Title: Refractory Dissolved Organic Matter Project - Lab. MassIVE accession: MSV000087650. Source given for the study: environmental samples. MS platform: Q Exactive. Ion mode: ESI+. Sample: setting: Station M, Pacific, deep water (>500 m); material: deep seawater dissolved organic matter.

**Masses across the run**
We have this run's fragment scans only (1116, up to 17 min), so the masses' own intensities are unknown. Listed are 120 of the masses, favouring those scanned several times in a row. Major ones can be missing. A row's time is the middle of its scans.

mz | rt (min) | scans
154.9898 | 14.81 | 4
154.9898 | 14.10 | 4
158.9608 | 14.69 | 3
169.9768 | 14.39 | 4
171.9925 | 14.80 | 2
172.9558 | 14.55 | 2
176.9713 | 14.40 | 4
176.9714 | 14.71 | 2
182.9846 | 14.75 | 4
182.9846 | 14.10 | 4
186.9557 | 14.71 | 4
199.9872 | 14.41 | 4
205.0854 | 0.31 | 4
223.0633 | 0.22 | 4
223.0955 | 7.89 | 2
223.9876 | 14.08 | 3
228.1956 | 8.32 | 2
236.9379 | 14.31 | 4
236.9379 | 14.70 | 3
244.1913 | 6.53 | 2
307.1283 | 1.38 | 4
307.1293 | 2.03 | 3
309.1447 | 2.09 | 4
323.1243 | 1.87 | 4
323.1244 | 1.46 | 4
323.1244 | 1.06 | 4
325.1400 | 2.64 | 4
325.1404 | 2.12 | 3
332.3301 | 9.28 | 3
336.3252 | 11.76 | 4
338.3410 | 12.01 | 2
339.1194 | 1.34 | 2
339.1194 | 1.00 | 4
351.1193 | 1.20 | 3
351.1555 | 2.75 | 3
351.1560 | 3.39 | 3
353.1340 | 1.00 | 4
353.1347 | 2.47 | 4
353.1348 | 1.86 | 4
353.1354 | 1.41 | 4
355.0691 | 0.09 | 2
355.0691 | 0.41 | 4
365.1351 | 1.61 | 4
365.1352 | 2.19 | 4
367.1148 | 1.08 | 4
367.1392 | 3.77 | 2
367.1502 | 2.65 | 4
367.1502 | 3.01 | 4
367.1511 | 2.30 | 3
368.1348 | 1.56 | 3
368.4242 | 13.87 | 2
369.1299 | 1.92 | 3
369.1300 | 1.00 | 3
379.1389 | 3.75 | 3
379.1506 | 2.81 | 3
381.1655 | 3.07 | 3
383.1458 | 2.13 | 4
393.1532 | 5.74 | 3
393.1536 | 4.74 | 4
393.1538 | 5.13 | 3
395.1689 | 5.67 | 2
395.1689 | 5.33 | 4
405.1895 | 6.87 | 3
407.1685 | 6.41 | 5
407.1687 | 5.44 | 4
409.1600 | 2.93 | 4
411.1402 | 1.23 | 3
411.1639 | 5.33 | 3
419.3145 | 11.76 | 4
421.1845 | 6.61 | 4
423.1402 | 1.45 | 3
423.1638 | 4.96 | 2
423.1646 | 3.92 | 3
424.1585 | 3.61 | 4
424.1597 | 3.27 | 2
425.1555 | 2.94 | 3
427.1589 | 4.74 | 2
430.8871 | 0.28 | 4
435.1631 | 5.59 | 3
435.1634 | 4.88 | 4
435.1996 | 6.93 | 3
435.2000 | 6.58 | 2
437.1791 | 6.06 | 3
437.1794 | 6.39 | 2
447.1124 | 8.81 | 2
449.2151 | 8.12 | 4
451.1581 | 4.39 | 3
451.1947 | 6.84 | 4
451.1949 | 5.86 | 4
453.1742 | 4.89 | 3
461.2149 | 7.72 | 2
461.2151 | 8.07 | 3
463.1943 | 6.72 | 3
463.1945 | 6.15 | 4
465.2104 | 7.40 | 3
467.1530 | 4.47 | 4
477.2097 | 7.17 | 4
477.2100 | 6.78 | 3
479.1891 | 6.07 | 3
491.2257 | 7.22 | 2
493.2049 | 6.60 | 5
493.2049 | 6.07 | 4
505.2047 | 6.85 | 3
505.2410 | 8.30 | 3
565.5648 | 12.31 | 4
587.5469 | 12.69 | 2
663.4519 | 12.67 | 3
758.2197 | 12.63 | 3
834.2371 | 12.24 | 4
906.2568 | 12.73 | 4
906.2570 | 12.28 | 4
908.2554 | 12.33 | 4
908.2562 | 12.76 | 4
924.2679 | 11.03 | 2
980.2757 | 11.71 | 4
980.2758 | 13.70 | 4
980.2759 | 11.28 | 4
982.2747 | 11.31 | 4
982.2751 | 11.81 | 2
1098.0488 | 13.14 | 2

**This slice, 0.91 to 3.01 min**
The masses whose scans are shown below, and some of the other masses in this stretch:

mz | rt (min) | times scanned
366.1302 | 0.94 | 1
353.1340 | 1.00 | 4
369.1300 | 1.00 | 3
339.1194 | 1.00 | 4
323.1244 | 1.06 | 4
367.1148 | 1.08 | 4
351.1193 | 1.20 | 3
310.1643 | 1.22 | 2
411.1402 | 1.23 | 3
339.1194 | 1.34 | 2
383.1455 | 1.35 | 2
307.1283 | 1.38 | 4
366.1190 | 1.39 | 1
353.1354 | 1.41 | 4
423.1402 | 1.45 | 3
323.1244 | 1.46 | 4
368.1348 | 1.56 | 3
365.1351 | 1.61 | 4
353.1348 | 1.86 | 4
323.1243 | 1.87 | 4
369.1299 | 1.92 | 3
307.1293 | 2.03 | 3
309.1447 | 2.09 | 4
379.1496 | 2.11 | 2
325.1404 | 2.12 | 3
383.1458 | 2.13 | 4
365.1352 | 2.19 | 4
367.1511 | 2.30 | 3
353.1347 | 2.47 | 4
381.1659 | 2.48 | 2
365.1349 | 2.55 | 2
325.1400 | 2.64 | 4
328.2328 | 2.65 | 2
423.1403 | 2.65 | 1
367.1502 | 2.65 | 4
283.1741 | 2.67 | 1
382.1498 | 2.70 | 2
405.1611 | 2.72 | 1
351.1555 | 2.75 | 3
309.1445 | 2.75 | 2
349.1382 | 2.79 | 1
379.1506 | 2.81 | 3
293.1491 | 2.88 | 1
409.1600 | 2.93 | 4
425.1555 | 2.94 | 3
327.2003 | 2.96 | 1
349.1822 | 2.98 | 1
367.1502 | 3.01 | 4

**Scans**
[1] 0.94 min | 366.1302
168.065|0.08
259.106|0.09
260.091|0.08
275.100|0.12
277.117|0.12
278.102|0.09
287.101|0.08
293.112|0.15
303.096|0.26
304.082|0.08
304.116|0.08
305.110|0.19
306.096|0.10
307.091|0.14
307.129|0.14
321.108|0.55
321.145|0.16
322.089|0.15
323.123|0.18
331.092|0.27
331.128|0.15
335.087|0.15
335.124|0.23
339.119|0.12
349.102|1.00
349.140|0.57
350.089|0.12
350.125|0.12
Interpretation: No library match. Formula: undetermined. Neutral losses: NH3 to 349.102, H2O + NH3 to 331.092, HNCO to 323.123, CH3NO to 321.108. Low-mass fragments fit 168.065 C8H10NO3+.

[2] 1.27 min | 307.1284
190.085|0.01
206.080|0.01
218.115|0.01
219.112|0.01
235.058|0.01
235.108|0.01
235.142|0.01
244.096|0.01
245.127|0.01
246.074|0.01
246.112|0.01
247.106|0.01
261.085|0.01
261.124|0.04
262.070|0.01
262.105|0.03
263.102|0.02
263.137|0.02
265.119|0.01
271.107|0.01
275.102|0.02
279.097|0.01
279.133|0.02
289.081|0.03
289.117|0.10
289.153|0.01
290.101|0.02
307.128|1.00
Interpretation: Ion formula C15H19N2O5+; adduct and structure open. (p = 0.99).
Annotated peaks:
190.085 C11H12NO2+ (loss of C4H7NO3)
206.080 C11H12NO3+ (loss of C4H7NO2)
218.115 C13H16NO2+ (loss of C2H3NO3)
219.112 C12H15N2O2+ (loss of C3H4O3)
235.142 C13H19N2O2+ (loss of C2O3)
244.096 C14H14NO3+ (loss of CH5NO2)
245.127 C14H17N2O2+ (loss of CH2O3)
246.112 C14H16NO3+ (loss of CH3NO2)
247.106 C13H15N2O3+ (loss of C2H4O2)
261.085 C13H13N2O4+ (loss of C2H6O)
262.070 C13H12NO5+ (loss of C2H7N)
263.102 C13H15N2O4+ (loss of C2H4O)
263.137 C14H19N2O3+ (loss of CO2)
271.107 C15H15N2O3+ (loss of 2 H2O)
275.102 C14H15N2O4+ (loss of CH4O)
279.097 C13H15N2O5+ (loss of C2H4)
279.133 C14H19N2O4+ (loss of CO)
289.117 C15H17N2O4+ (loss of H2O)
290.101 C15H16NO5+ (loss of NH3)
307.128 precursor

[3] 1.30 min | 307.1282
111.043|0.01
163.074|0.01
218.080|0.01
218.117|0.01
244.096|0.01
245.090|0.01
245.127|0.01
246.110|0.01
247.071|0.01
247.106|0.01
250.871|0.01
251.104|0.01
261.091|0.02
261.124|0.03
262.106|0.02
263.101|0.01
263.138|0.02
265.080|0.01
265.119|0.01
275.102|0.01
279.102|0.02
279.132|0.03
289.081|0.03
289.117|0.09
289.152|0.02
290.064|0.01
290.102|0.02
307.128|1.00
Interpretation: Ion formula C15H19N2O5+; adduct and structure open. (p = 0.99).
Annotated peaks:
111.043 C6H7O2+ (loss of C9H12N2O3)
163.074 C10H11O2+ (loss of C5H8N2O3)
218.080 C12H12NO3+ (loss of C3H7NO2)
218.117 C13H16NO2+ (loss of C2H3NO3)
244.096 C14H14NO3+ (loss of CH5NO2)
245.090 C13H13N2O3+ (loss of C2H6O2)
245.127 C14H17N2O2+ (loss of CH2O3)
246.110 C14H16NO3+ (loss of CH3NO2)
247.106 C13H15N2O3+ (loss of C2H4O2)
262.106 C14H16NO4+ (loss of CH3NO)
263.101 C13H15N2O4+ (loss of C2H4O)
263.138 C14H19N2O3+ (loss of CO2)
265.080 C12H13N2O5+ (loss of C3H6)
275.102 C14H15N2O4+ (loss of CH4O)
279.132 C14H19N2O4+ (loss of CO)
289.117 C15H17N2O4+ (loss of H2O)
290.102 C15H16NO5+ (loss of NH3)
307.128 precursor

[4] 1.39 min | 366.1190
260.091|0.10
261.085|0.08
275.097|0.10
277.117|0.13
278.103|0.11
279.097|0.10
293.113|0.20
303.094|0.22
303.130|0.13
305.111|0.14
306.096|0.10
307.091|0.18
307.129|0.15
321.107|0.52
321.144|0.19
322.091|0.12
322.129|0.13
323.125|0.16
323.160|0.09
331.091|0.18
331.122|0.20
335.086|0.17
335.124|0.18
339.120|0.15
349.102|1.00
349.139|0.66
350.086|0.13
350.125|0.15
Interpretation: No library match. Formula: undetermined. Neutral losses: CO2 to 322.129, C2H4O2 to 306.096.

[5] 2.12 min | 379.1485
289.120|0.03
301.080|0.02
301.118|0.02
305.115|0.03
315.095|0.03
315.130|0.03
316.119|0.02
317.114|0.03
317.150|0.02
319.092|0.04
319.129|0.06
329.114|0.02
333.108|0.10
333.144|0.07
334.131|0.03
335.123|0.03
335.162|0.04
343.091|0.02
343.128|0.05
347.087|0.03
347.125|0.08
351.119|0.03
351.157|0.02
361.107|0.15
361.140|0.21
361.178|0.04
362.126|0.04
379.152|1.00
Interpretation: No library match. Formula: undetermined.

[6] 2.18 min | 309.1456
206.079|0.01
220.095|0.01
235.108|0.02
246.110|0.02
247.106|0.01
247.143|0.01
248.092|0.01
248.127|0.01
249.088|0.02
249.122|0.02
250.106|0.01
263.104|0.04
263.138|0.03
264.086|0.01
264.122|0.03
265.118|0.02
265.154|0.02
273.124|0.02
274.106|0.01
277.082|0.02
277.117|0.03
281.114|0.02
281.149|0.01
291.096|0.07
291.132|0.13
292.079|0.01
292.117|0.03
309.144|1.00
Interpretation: Ion formula C15H21N2O5+; adduct and structure open. (p = 1.00).
Annotated peaks:
206.079 C11H12NO3+ (loss of C4H9NO2)
246.110 C14H16NO3+ (loss of CH5NO2)
247.106 C13H15N2O3+ (loss of C2H6O2)
247.143 C14H19N2O2+ (loss of CH2O3)
248.127 C14H18NO3+ (loss of CH3NO2)
249.122 C13H17N2O3+ (loss of C2H4O2)
250.106 C13H16NO4+ (loss of C2H5NO)
263.138 C14H19N2O3+ (loss of CH2O2)
264.086 C13H14NO5+ (loss of C2H7N)
264.122 C14H18NO4+ (loss of CH3NO)
265.154 C14H21N2O3+ (loss of CO2)
274.106 C15H16NO4+ (loss of H2O + NH3)
277.117 C14H17N2O4+ (loss of CH4O)
281.149 C14H21N2O4+ (loss of CO)
291.132 C15H19N2O4+ (loss of H2O)
292.117 C15H18NO5+ (loss of NH3)
309.144 precursor

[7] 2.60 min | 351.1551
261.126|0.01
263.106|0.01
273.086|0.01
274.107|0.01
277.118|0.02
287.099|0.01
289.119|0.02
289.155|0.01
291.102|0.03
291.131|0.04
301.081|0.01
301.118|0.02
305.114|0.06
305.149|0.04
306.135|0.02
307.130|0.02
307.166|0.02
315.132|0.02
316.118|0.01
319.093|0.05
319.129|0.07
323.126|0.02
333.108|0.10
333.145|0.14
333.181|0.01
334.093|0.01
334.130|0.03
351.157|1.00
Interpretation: Tentative composition C20H24NaO4+. A better scan would help confirm this. (p = 0.73).
Annotated peaks:
261.126 C19H17O+
263.106 C18H15O2+
277.118 C17H18NaO2+ (loss of C3H6O2)
289.119 C18H18NaO2+ (loss of C2H6O2)
289.155 C19H22NaO+ (loss of CH2O3)
305.114 C18H18NaO3+ (loss of C2H6O)
305.149 C19H22NaO2+ (loss of CH2O2)
307.130 C18H20NaO3+ (loss of C2H4O)
307.166 C19H24NaO2+ (loss of CO2)
319.129 C19H20NaO3+ (loss of CH4O)
333.145 C20H22NaO3+ (loss of H2O)
351.157 precursor

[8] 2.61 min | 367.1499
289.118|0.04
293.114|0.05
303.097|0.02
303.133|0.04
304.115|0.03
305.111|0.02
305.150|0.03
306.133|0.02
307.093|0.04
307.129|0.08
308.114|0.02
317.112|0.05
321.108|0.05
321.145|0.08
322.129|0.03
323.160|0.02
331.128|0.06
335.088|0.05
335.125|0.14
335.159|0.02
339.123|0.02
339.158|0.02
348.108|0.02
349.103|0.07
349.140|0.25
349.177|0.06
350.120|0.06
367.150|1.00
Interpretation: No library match. Candidate ion formulas, none certain: C15H28O8P+, score 0.58. If right, neutral C15H27O8P, [M+H]+. Under C15H28O8P+: fragment formulas: 349.140 C15H26O7P+, 335.125 C14H24O7P+, 331.128 C15H24O6P+, 323.160 C14H28O6P+, 321.145 C14H26O6P+, 321.108 C13H22O7P+, 317.112 C14H22O6P+, 307.129 C13H24O6P+, 307.093 C12H20O7P+, 305.150 C14H26O5P+, 303.133 C14H24O5P+, 303.097 C13H20O6P+, 293.114 C12H22O6P+, 289.118 C13H22O5P+. Neutral losses: 2 H2O to 331.128, CH2O2 to 321.145, C2H4O2 to 307.129, CH2O2 + H2O to 303.133.

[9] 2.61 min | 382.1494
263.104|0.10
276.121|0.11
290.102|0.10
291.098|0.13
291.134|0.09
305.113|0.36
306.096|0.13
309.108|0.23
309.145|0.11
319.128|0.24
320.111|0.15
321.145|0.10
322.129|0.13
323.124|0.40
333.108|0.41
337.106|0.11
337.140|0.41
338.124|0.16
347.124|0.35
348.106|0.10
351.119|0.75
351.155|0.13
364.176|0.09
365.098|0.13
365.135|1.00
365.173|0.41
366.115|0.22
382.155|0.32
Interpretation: Reads as metal adduct ion. (p = 0.73)

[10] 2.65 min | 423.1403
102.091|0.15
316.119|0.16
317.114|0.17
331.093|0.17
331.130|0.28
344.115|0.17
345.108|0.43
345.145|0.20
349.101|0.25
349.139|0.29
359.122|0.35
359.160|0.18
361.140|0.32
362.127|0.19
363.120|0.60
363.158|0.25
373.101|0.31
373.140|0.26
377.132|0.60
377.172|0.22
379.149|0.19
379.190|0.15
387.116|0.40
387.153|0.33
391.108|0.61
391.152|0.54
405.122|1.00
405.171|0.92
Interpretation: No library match. Formula: undetermined. Neutral losses: CO2 to 379.149, CH2O2 + H2O to 359.122, C2H2O3 to 349.139. Low-mass fragments fit 102.091 C5H12NO+.

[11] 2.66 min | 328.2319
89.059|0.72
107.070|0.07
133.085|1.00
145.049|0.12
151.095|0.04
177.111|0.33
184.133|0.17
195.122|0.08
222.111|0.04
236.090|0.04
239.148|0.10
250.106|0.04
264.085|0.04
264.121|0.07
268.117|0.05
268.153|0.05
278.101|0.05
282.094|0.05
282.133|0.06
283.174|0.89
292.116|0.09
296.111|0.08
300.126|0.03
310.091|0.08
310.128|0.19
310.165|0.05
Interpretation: Likely formula C14H30O7 ([M+NH4]+, ion C14H34NO7+). (p = 0.94).
Annotated peaks:
89.059 C4H9O2+
107.070 C4H11O3+
133.085 C6H13O3+
145.049 C6H9O4+
151.095 C6H15O4+ (loss of C8H19NO3)
177.111 C8H17O4+
195.122 C8H19O5+ (loss of C6H15NO2)
239.148 C10H23O6+ (loss of C4H11NO)
283.174 C12H27O7+ (loss of C2H7N)

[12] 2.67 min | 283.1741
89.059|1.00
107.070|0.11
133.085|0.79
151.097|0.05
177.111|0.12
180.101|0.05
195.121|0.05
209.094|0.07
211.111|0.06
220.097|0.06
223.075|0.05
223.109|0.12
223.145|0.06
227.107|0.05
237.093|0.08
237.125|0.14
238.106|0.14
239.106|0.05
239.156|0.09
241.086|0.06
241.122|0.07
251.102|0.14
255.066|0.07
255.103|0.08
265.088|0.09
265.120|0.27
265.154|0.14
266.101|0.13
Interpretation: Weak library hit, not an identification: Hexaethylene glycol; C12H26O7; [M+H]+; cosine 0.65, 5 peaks. Candidate ion formulas, none certain: C12H27O7+, score 0.13. Low-mass fragments fit 133.085 C6H13O3+, 107.070 C4H11O3+, 89.059 C4H9O2+. Commonly read as 133.085 (polyethylene glycol unit), 89.059 (polyethylene glycol unit), though other structures fit.

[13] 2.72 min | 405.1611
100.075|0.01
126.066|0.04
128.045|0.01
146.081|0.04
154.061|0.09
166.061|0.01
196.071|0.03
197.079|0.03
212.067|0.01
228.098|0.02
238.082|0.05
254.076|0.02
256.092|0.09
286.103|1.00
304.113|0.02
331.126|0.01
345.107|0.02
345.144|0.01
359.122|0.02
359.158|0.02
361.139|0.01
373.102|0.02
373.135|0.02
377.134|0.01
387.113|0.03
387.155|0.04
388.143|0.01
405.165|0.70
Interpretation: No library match. Candidate ion formulas, none certain: C15H25N4O9+, score 0.46. Low-mass fragments fit 154.061 C6H8N3O2+.

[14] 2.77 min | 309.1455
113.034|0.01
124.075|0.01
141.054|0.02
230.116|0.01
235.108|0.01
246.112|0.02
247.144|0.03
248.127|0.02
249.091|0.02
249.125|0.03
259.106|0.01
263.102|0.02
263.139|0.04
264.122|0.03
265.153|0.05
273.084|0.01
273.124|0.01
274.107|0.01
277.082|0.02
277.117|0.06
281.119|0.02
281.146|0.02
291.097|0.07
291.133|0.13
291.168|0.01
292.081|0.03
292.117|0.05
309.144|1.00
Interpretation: Ion formula C15H21N2O5+; adduct and structure open. (p = 1.00).
Annotated peaks:
113.034 C4H5N2O2+ (loss of C11H16O3)
124.075 C7H10NO+ (loss of C8H11NO4)
141.054 C7H9O3+ (loss of C8H12N2O2)
230.116 C14H16NO2+ (loss of CH5NO3)
247.144 C14H19N2O2+ (loss of CH2O3)
248.127 C14H18NO3+ (loss of CH3NO2)
259.106 C14H15N2O3+
263.102 C13H15N2O4+ (loss of C2H6O)
264.122 C14H18NO4+ (loss of CH3NO)
265.153 C14H21N2O3+ (loss of CO2)
274.107 C15H16NO4+ (loss of H2O + NH3)
277.117 C14H17N2O4+ (loss of CH4O)
291.133 C15H19N2O4+ (loss of H2O)
292.117 C15H18NO5+ (loss of NH3)
309.144 precursor

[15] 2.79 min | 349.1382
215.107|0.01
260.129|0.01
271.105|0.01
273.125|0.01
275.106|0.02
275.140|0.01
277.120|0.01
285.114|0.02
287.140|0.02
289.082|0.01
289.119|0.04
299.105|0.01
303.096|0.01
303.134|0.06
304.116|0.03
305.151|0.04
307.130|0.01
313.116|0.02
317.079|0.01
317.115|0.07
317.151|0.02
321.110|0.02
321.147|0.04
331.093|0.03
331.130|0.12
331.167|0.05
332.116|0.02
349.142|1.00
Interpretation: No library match. Formula: undetermined. Neutral losses: 2 H2O to 313.116, CH3NO to 304.116, C2H6O to 303.096.

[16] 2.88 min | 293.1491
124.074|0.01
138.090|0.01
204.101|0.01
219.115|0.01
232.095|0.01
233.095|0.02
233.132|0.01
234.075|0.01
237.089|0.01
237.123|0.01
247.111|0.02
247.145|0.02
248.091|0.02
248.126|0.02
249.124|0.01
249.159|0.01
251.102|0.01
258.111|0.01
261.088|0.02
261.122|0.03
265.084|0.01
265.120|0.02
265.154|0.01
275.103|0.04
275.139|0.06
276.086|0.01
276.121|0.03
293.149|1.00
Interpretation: Ion formula C15H21N2O4+; adduct and structure open. A better scan would help confirm this.

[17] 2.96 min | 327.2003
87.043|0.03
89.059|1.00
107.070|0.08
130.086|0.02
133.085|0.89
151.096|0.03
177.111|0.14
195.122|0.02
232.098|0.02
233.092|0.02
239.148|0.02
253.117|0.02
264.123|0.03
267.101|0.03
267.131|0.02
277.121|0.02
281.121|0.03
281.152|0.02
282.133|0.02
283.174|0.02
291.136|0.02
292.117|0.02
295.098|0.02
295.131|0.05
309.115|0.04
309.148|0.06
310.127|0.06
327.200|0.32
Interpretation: Likely heptaethylene glycol, OCCOCCOCCOCCOCCOCCOCCO (C14H30O8, [M+H]+). (p = 0.85).
Annotated peaks:
89.059 C4H9O2+ from *CCOCCO
107.070 C4H11O3+ from *OCCOCCO
133.085 C6H13O3+ from *CCOCCOCCO
177.111 C8H17O4+ from *CCOCCOCCOCCO
327.200 precursor
Candidates for C14H30O8 [M+H]+, with the chance of each:
0.85 heptaethylene glycol, OCCOCCOCCOCCOCCOCCOCCO
0.15 not listed

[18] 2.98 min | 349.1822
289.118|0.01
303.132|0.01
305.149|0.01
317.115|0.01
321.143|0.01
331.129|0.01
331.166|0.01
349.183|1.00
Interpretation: Elutes with scan 17, and together they fit one molecule, C14H30O8, as [M+H]+ there and [M+Na]+ here. So this ion is probably C14H30NaO8+.

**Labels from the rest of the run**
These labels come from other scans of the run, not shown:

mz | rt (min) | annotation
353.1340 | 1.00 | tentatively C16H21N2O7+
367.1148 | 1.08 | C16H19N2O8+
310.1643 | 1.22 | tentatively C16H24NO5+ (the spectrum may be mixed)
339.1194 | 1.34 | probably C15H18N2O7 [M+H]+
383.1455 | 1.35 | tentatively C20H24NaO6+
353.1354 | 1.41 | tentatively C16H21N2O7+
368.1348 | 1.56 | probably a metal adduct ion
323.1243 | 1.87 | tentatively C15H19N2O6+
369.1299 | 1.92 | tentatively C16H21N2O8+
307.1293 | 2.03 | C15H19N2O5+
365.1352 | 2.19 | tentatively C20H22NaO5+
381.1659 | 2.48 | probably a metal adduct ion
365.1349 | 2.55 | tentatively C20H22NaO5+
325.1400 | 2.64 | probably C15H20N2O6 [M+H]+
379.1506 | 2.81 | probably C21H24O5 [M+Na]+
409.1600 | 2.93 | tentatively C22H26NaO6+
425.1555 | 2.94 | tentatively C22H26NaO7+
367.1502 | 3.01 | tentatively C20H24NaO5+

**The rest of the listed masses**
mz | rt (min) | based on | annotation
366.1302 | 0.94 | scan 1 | not assigned
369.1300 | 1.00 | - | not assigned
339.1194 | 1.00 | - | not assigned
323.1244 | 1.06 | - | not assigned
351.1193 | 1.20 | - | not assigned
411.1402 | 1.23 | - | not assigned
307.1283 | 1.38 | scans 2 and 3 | C15H19N2O5+
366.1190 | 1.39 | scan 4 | not assigned
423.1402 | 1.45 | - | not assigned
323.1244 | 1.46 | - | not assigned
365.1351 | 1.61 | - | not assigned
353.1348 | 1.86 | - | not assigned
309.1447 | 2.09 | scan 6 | C15H21N2O5+
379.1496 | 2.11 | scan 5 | not assigned
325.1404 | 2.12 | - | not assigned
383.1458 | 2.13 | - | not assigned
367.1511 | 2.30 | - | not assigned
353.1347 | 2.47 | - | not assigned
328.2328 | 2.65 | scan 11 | probably C14H30O7 [M+NH4]+
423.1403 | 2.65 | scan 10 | not assigned
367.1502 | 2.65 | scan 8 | not assigned
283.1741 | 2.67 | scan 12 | not assigned
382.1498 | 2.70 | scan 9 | probably a metal adduct ion
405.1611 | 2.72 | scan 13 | not assigned
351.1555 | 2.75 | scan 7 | tentatively C20H24NaO4+
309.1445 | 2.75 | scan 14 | C15H21N2O5+
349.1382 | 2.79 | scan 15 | not assigned
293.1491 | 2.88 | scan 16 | probably C15H21N2O4+
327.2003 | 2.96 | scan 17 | likely heptaethylene glycol, C14H30O8 [M+H]+, usually a lab contaminant
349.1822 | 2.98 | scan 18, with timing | probably [M+Na]+ of the molecule that gives 327.2003 (likely heptaethylene glycol), usually a lab contaminant

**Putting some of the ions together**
- At 2.96 min, 2 masses probably come from one molecule, likely heptaethylene glycol (C14H30O8), usually a lab contaminant: 327.2003 [M+H]+ and 349.1822 [M+Na]+.